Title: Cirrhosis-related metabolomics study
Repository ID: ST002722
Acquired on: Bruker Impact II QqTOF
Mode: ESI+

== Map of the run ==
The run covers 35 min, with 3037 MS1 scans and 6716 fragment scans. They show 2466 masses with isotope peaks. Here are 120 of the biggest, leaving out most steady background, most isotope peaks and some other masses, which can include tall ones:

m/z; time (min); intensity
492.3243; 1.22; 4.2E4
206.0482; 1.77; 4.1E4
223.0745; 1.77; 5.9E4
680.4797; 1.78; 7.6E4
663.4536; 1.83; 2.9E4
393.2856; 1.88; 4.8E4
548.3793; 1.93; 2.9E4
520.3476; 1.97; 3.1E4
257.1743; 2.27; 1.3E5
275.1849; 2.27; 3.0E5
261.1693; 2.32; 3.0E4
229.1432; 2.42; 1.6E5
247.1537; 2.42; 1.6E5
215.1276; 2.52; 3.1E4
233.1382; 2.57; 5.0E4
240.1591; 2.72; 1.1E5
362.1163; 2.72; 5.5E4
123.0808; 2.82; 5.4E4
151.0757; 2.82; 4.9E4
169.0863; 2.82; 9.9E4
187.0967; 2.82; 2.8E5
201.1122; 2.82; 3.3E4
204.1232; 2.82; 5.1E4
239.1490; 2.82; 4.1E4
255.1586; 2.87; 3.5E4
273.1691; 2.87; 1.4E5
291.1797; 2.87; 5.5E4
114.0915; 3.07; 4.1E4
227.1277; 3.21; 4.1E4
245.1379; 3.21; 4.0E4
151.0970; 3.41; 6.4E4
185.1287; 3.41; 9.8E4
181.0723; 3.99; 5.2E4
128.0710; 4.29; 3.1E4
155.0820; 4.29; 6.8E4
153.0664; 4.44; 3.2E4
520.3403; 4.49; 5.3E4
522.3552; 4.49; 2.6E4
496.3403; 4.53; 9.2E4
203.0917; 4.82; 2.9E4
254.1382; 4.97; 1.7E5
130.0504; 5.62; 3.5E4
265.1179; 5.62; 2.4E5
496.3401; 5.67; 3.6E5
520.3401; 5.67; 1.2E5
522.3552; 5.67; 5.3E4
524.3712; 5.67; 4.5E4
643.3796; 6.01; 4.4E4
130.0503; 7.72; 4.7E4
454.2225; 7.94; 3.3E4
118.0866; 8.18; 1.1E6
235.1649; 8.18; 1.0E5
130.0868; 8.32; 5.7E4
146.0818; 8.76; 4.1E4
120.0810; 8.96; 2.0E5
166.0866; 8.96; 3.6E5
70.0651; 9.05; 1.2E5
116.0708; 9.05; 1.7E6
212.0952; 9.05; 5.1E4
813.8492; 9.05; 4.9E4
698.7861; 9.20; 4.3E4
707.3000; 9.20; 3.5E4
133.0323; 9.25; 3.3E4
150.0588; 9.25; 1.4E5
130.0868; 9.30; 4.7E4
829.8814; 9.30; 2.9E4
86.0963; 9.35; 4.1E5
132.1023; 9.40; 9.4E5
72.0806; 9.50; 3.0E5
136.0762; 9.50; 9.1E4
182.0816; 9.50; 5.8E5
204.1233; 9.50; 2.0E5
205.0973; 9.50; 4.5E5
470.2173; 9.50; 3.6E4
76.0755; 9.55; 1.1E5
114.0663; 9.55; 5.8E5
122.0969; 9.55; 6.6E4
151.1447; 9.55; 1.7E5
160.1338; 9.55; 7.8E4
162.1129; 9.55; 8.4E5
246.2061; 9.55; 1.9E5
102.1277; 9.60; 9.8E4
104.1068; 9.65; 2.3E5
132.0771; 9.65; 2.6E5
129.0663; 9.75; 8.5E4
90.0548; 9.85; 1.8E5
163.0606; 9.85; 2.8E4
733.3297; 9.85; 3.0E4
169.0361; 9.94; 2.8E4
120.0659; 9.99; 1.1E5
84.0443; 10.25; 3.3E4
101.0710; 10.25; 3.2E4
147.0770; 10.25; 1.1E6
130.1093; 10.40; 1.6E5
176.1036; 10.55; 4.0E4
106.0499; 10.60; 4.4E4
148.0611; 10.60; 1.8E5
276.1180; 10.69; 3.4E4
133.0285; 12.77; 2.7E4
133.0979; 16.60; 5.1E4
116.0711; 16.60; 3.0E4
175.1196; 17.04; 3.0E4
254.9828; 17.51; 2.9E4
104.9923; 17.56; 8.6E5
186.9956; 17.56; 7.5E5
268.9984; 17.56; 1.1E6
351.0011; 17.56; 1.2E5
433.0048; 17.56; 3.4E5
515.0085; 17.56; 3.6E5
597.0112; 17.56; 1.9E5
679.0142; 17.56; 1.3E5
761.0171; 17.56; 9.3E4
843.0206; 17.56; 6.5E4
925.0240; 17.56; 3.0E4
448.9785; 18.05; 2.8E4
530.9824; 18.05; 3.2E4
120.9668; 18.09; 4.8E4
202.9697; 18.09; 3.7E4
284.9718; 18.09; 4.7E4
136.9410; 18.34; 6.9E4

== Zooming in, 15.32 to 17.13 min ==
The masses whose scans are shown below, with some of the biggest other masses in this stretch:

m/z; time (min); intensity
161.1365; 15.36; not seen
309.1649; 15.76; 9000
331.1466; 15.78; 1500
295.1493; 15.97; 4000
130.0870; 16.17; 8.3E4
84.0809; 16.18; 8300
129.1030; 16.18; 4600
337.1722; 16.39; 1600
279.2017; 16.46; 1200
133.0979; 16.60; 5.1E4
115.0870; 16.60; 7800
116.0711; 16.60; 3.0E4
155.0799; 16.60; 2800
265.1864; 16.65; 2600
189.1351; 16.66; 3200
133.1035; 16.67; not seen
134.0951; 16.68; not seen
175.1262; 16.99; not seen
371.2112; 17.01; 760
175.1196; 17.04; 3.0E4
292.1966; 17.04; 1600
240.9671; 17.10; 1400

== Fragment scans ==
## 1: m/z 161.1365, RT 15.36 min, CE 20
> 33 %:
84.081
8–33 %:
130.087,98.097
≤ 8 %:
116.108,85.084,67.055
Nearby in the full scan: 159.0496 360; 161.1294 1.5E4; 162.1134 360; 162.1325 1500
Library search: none. Formula: undetermined.

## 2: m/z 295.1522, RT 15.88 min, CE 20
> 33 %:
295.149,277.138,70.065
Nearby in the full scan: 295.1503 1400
Ion C11H23N2O7+, likely [M+H]+ of C11H22N2O7; structure open. A better scan would help confirm this. (p = 0.87).
Peak formulas, by exact mass:
70.065 = C4H8N+
277.138 = C11H21N2O6+
295.149 = C11H23N2O7+ (precursor)

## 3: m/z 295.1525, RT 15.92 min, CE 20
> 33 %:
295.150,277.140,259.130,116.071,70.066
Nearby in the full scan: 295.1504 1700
Ion C11H23N2O7+, likely [M+H]+ of C11H22N2O7; structure open. A better scan would help confirm this. (p = 0.87).
Peak formulas, by exact mass:
70.066 = C4H8N+
116.071 = C5H10NO2+
259.130 = C11H19N2O5+
277.140 = C11H21N2O6+
295.150 = C11H23N2O7+ (precursor)

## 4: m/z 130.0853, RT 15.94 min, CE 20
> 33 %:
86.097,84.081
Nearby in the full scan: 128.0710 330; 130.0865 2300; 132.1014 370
Ion C6H12NO2+, likely [M+H]+ of C6H11NO2; structure open. A better scan would help confirm this. (p = 0.74).
Peak formulas, by exact mass:
84.081 = C5H10N+
86.097 = C5H12N+

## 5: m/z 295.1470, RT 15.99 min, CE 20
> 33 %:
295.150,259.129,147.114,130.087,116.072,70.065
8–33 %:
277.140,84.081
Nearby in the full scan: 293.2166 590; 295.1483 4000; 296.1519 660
Ion formula probably C11H23N2O7+. (p = 0.58).
Peak formulas, by exact mass:
70.065 = C4H8N+
84.081 = C5H10N+
116.072 = C5H10NO2+
130.087 = C6H12NO2+
147.114 = C6H15N2O2+
259.129 = C11H19N2O5+
277.140 = C11H21N2O6+
295.150 = C11H23N2O7+ (precursor)

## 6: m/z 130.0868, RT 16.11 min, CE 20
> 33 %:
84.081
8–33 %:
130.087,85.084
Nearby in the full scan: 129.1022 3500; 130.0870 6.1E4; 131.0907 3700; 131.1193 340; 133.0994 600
Ion C6H12NO2+, likely [M+H]+ of C6H11NO2; structure open. (p = 0.99). Likely class: Carboxylic acids and derivatives.
Chance of each structure for C6H11NO2 [M+H]+:
Pipecolic acid, O=C(O)C1CCCCN1: 0.22
cycloleucine, NC1(C(=O)O)CCCC1: 0.06
4-Methyl-2-pyroolidine carboxylic acid, CC1CNC(C(=O)O)C1: 0.03
something else: 0.69
Peak formulas, by exact mass:
84.081 = C5H10N+
130.087 = C6H12NO2+ (precursor)

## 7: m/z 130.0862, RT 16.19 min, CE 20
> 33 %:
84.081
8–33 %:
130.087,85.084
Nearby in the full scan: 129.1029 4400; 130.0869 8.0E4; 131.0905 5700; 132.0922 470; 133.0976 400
Ion C6H12NO2+, likely [M+H]+ of C6H11NO2; structure open. (p = 0.99). Likely class: Carboxylic acids and derivatives.
Peak formulas, by exact mass:
84.081 = C5H10N+
130.087 = C6H12NO2+ (precursor)

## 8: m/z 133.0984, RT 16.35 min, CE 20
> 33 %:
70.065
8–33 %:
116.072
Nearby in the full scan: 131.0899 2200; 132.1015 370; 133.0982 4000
Tentatively Ornithine, NCCCC(N)C(=O)O (C5H12N2O2, [M+H]+). (p = 0.67). Likely class: Carboxylic acids and derivatives.
Chance of each structure for C5H12N2O2 [M+H]+:
Ornithine, NCCCC(N)C(=O)O: 0.67
something else: 0.33
Peak formulas, by exact mass:
70.065 = C4H8N+
116.072 = C5H10NO2+

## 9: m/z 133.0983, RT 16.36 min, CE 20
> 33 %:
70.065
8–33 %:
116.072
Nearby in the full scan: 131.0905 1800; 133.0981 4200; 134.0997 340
Tentatively Ornithine, NCCCC(N)C(=O)O (C5H12N2O2, [M+H]+). (p = 0.67). Likely class: Carboxylic acids and derivatives.
Chance of each structure for C5H12N2O2 [M+H]+:
Ornithine, NCCCC(N)C(=O)O: 0.67
something else: 0.33
Peak formulas, by exact mass:
70.065 = C4H8N+
116.072 = C5H10NO2+

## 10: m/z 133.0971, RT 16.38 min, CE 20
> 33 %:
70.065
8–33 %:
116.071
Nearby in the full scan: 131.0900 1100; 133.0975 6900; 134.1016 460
Tentatively Ornithine, NCCCC(N)C(=O)O (C5H12N2O2, [M+H]+). (p = 0.67). Likely class: Carboxylic acids and derivatives.
Chance of each structure for C5H12N2O2 [M+H]+:
Ornithine, NCCCC(N)C(=O)O: 0.67
something else: 0.33
Peak formulas, by exact mass:
70.065 = C4H8N+
116.071 = C5H10NO2+

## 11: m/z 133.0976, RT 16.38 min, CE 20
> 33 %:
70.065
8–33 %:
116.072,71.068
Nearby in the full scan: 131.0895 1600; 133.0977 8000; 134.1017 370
Tentatively Ornithine, NCCCC(N)C(=O)O (C5H12N2O2, [M+H]+). (p = 0.67). Likely class: Carboxylic acids and derivatives.
Chance of each structure for C5H12N2O2 [M+H]+:
Ornithine, NCCCC(N)C(=O)O: 0.67
something else: 0.33
Peak formulas, by exact mass:
70.065 = C4H8N+
116.072 = C5H10NO2+

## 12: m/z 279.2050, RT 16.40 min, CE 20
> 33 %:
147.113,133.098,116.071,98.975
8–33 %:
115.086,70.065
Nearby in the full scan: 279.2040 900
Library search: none. Formula: undetermined. By mass alone: 116.071 C5H10NO2+, 115.086 C5H11N2O+, 70.065 C4H8N+. Commonly read as 70.065 (proline immonium), though other structures fit.

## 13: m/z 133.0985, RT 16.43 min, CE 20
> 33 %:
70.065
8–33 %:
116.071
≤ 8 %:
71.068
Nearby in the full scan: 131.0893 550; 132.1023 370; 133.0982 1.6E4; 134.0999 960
Tentatively Ornithine, NCCCC(N)C(=O)O (C5H12N2O2, [M+H]+). (p = 0.62). Likely class: Carboxylic acids and derivatives. A better scan would help confirm this.
Chance of each structure for C5H12N2O2 [M+H]+:
Ornithine, NCCCC(N)C(=O)O: 0.62
something else: 0.38
Peak formulas, by exact mass:
70.065 = C4H8N+
116.071 = C5H10NO2+

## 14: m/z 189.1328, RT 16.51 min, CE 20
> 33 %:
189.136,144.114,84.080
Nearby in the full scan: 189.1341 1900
Ion formula C7H17N4O2+; adduct and structure open. (p = 0.95). Likely class: Carboxylic acids and derivatives.
Peak formulas, by exact mass:
84.080 = C5H10N+
144.114 = C6H14N3O+
189.136 = C7H17N4O2+ (precursor)

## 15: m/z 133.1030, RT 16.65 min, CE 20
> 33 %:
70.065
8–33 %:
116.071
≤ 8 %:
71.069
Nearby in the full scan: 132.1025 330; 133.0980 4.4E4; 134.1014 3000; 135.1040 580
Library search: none. Formula: undetermined.

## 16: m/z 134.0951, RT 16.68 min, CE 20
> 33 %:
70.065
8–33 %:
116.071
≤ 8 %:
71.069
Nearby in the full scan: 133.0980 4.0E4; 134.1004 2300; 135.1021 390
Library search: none. Ranked ion formulas (unconfirmed): C9H12N+ 0.24. By mass alone: 70.065 C4H8N+. Commonly read as 70.065 (proline immonium), though other structures fit.

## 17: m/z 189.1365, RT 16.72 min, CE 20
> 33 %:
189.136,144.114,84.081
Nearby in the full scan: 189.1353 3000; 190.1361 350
Ion formula C7H17N4O2+; adduct and structure open. (p = 0.98). Likely class: Carboxylic acids and derivatives. A better scan would help confirm this.
Peak formulas, by exact mass:
84.081 = C5H10N+
144.114 = C6H14N3O+
189.136 = C7H17N4O2+ (precursor)

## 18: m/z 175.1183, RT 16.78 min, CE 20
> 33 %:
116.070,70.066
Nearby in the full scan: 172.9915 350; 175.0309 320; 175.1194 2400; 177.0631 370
Likely Arginine, NC(N)=NCCCC(N)C(=O)O (C6H14N4O2, [M+H]+). (p = 0.78). Likely class: Carboxylic acids and derivatives.
Chance of each structure for C6H14N4O2 [M+H]+:
Arginine, NC(N)=NCCCC(N)C(=O)O: 0.78
something else: 0.22
Peak formulas, by exact mass:
70.066 = C4H8N+
116.070 = C5H10NO2+ from *CCCC(N)C(=O)O

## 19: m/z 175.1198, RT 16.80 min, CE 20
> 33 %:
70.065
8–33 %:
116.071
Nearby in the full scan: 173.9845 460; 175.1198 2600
Likely Arginine, NC(N)=NCCCC(N)C(=O)O (C6H14N4O2, [M+H]+). (p = 0.78). Likely class: Carboxylic acids and derivatives.
Chance of each structure for C6H14N4O2 [M+H]+:
Arginine, NC(N)=NCCCC(N)C(=O)O: 0.78
something else: 0.22
Peak formulas, by exact mass:
70.065 = C4H8N+
116.071 = C5H10NO2+ from *CCCC(N)C(=O)O

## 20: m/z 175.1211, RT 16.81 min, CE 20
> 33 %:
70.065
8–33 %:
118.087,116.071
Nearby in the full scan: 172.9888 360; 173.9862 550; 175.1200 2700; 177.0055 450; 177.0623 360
Tentatively Arginine, NC(N)=NCCCC(N)C(=O)O (C6H14N4O2, [M+H]+). (p = 0.63). Likely class: Carboxylic acids and derivatives. A better scan would help confirm this.
Chance of each structure for C6H14N4O2 [M+H]+:
Arginine, NC(N)=NCCCC(N)C(=O)O: 0.63
something else: 0.37
Peak formulas, by exact mass:
70.065 = C4H8N+
116.071 = C5H10NO2+
118.087 = C5H12NO2+

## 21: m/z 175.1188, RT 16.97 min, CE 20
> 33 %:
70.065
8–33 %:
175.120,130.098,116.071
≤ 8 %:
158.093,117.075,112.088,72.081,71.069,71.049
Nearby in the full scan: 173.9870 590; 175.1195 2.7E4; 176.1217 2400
Likely Arginine, NC(N)=NCCCC(N)C(=O)O (C6H14N4O2, [M+H]+). (p = 0.85). Likely class: Carboxylic acids and derivatives.
Chance of each structure for C6H14N4O2 [M+H]+:
Arginine, NC(N)=NCCCC(N)C(=O)O: 0.85
something else: 0.15
Peak formulas, by exact mass:
70.065 = C4H8N+
72.081 = C4H10N+
116.071 = C5H10NO2+ from *CCCC(N)C(=O)O
130.098 = C5H12N3O+
158.093 = C6H12N3O2+
175.120 = C6H15N4O2+ (precursor)

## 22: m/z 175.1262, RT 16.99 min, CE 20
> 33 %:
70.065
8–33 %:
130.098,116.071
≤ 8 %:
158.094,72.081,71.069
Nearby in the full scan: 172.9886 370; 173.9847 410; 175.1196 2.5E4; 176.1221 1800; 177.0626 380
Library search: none. Ranked ion formulas (unconfirmed): C8H19N2S+ 0.16. By mass alone: 72.081 C4H10N+, 70.065 C4H8N+. Commonly read as 70.065 (proline immonium), though other structures fit.

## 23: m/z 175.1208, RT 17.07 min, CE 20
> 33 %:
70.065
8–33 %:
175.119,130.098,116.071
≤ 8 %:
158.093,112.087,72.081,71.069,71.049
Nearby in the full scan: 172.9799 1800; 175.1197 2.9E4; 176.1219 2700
Tentatively Arginine, NC(N)=NCCCC(N)C(=O)O (C6H14N4O2, [M+H]+). A better scan would help confirm this. (p = 0.63).
Chance of each structure for C6H14N4O2 [M+H]+:
Arginine, NC(N)=NCCCC(N)C(=O)O: 0.63
something else: 0.37
Peak formulas, by exact mass:
70.065 = C4H8N+
72.081 = C4H10N+
116.071 = C5H10NO2+
130.098 = C5H12N3O+
158.093 = C6H12N3O2+
175.119 = C6H15N4O2+ (precursor)

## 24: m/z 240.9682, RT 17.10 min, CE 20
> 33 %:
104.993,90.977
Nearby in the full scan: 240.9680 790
Probably not a sample metabolite as such: salt cluster ion, C4H5O6Na4+. (p = 0.97)

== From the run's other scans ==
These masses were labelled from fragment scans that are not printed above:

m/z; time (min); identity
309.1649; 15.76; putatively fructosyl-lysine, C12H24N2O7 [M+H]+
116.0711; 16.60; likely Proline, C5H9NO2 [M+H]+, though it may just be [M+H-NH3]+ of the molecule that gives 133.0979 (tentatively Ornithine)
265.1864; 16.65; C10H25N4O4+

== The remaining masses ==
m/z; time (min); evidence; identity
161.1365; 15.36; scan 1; unknown
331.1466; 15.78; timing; probably [M+Na]+ of the molecule that gives 309.1649 (putatively fructosyl-lysine)
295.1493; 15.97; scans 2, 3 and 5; probably C11H22N2O7 [M+H]+
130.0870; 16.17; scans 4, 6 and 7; probably C6H11NO2 [M+H]+
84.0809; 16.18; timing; probably an in-source fragment of the molecule that gives 130.0870 (C6H11NO2)
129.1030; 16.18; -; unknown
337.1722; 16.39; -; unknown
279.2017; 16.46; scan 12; unknown
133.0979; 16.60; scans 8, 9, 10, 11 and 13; tentatively Ornithine, C5H12N2O2 [M+H]+
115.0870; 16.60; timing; probably [M+H-H2O]+ of the molecule that gives 133.0979 (tentatively Ornithine)
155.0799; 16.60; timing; probably [M+Na]+ of the molecule that gives 133.0979 (tentatively Ornithine)
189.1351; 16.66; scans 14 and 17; C7H17N4O2+
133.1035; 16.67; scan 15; unknown
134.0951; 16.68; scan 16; unknown
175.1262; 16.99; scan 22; unknown
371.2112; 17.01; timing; probably [2M+Na]+ of the molecule that gives 175.1196 (likely Arginine)
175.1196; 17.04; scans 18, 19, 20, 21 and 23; likely Arginine, C6H14N4O2 [M+H]+
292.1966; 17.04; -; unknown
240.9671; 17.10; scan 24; probably a salt cluster ion

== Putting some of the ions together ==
- At 15.76 min, 2 masses probably come from one molecule, putatively fructosyl-lysine (C12H24N2O7): 309.1649 [M+H]+ and 331.1466 [M+Na]+.
- At 16.17 min, 2 masses probably come from one molecule, C6H11NO2: 130.0870 [M+H]+ and 84.0809 fragment.
- At 16.60 min, 3 masses probably come from one molecule, tentatively Ornithine (C5H12N2O2): 133.0979 [M+H]+, 155.0799 [M+Na]+ and 115.0870 [M+H-H2O]+.
- At 17.04 min, 2 masses probably come from one molecule, likely Arginine (C6H14N4O2): 175.1196 [M+H]+ and 371.2112 [2M+Na]+.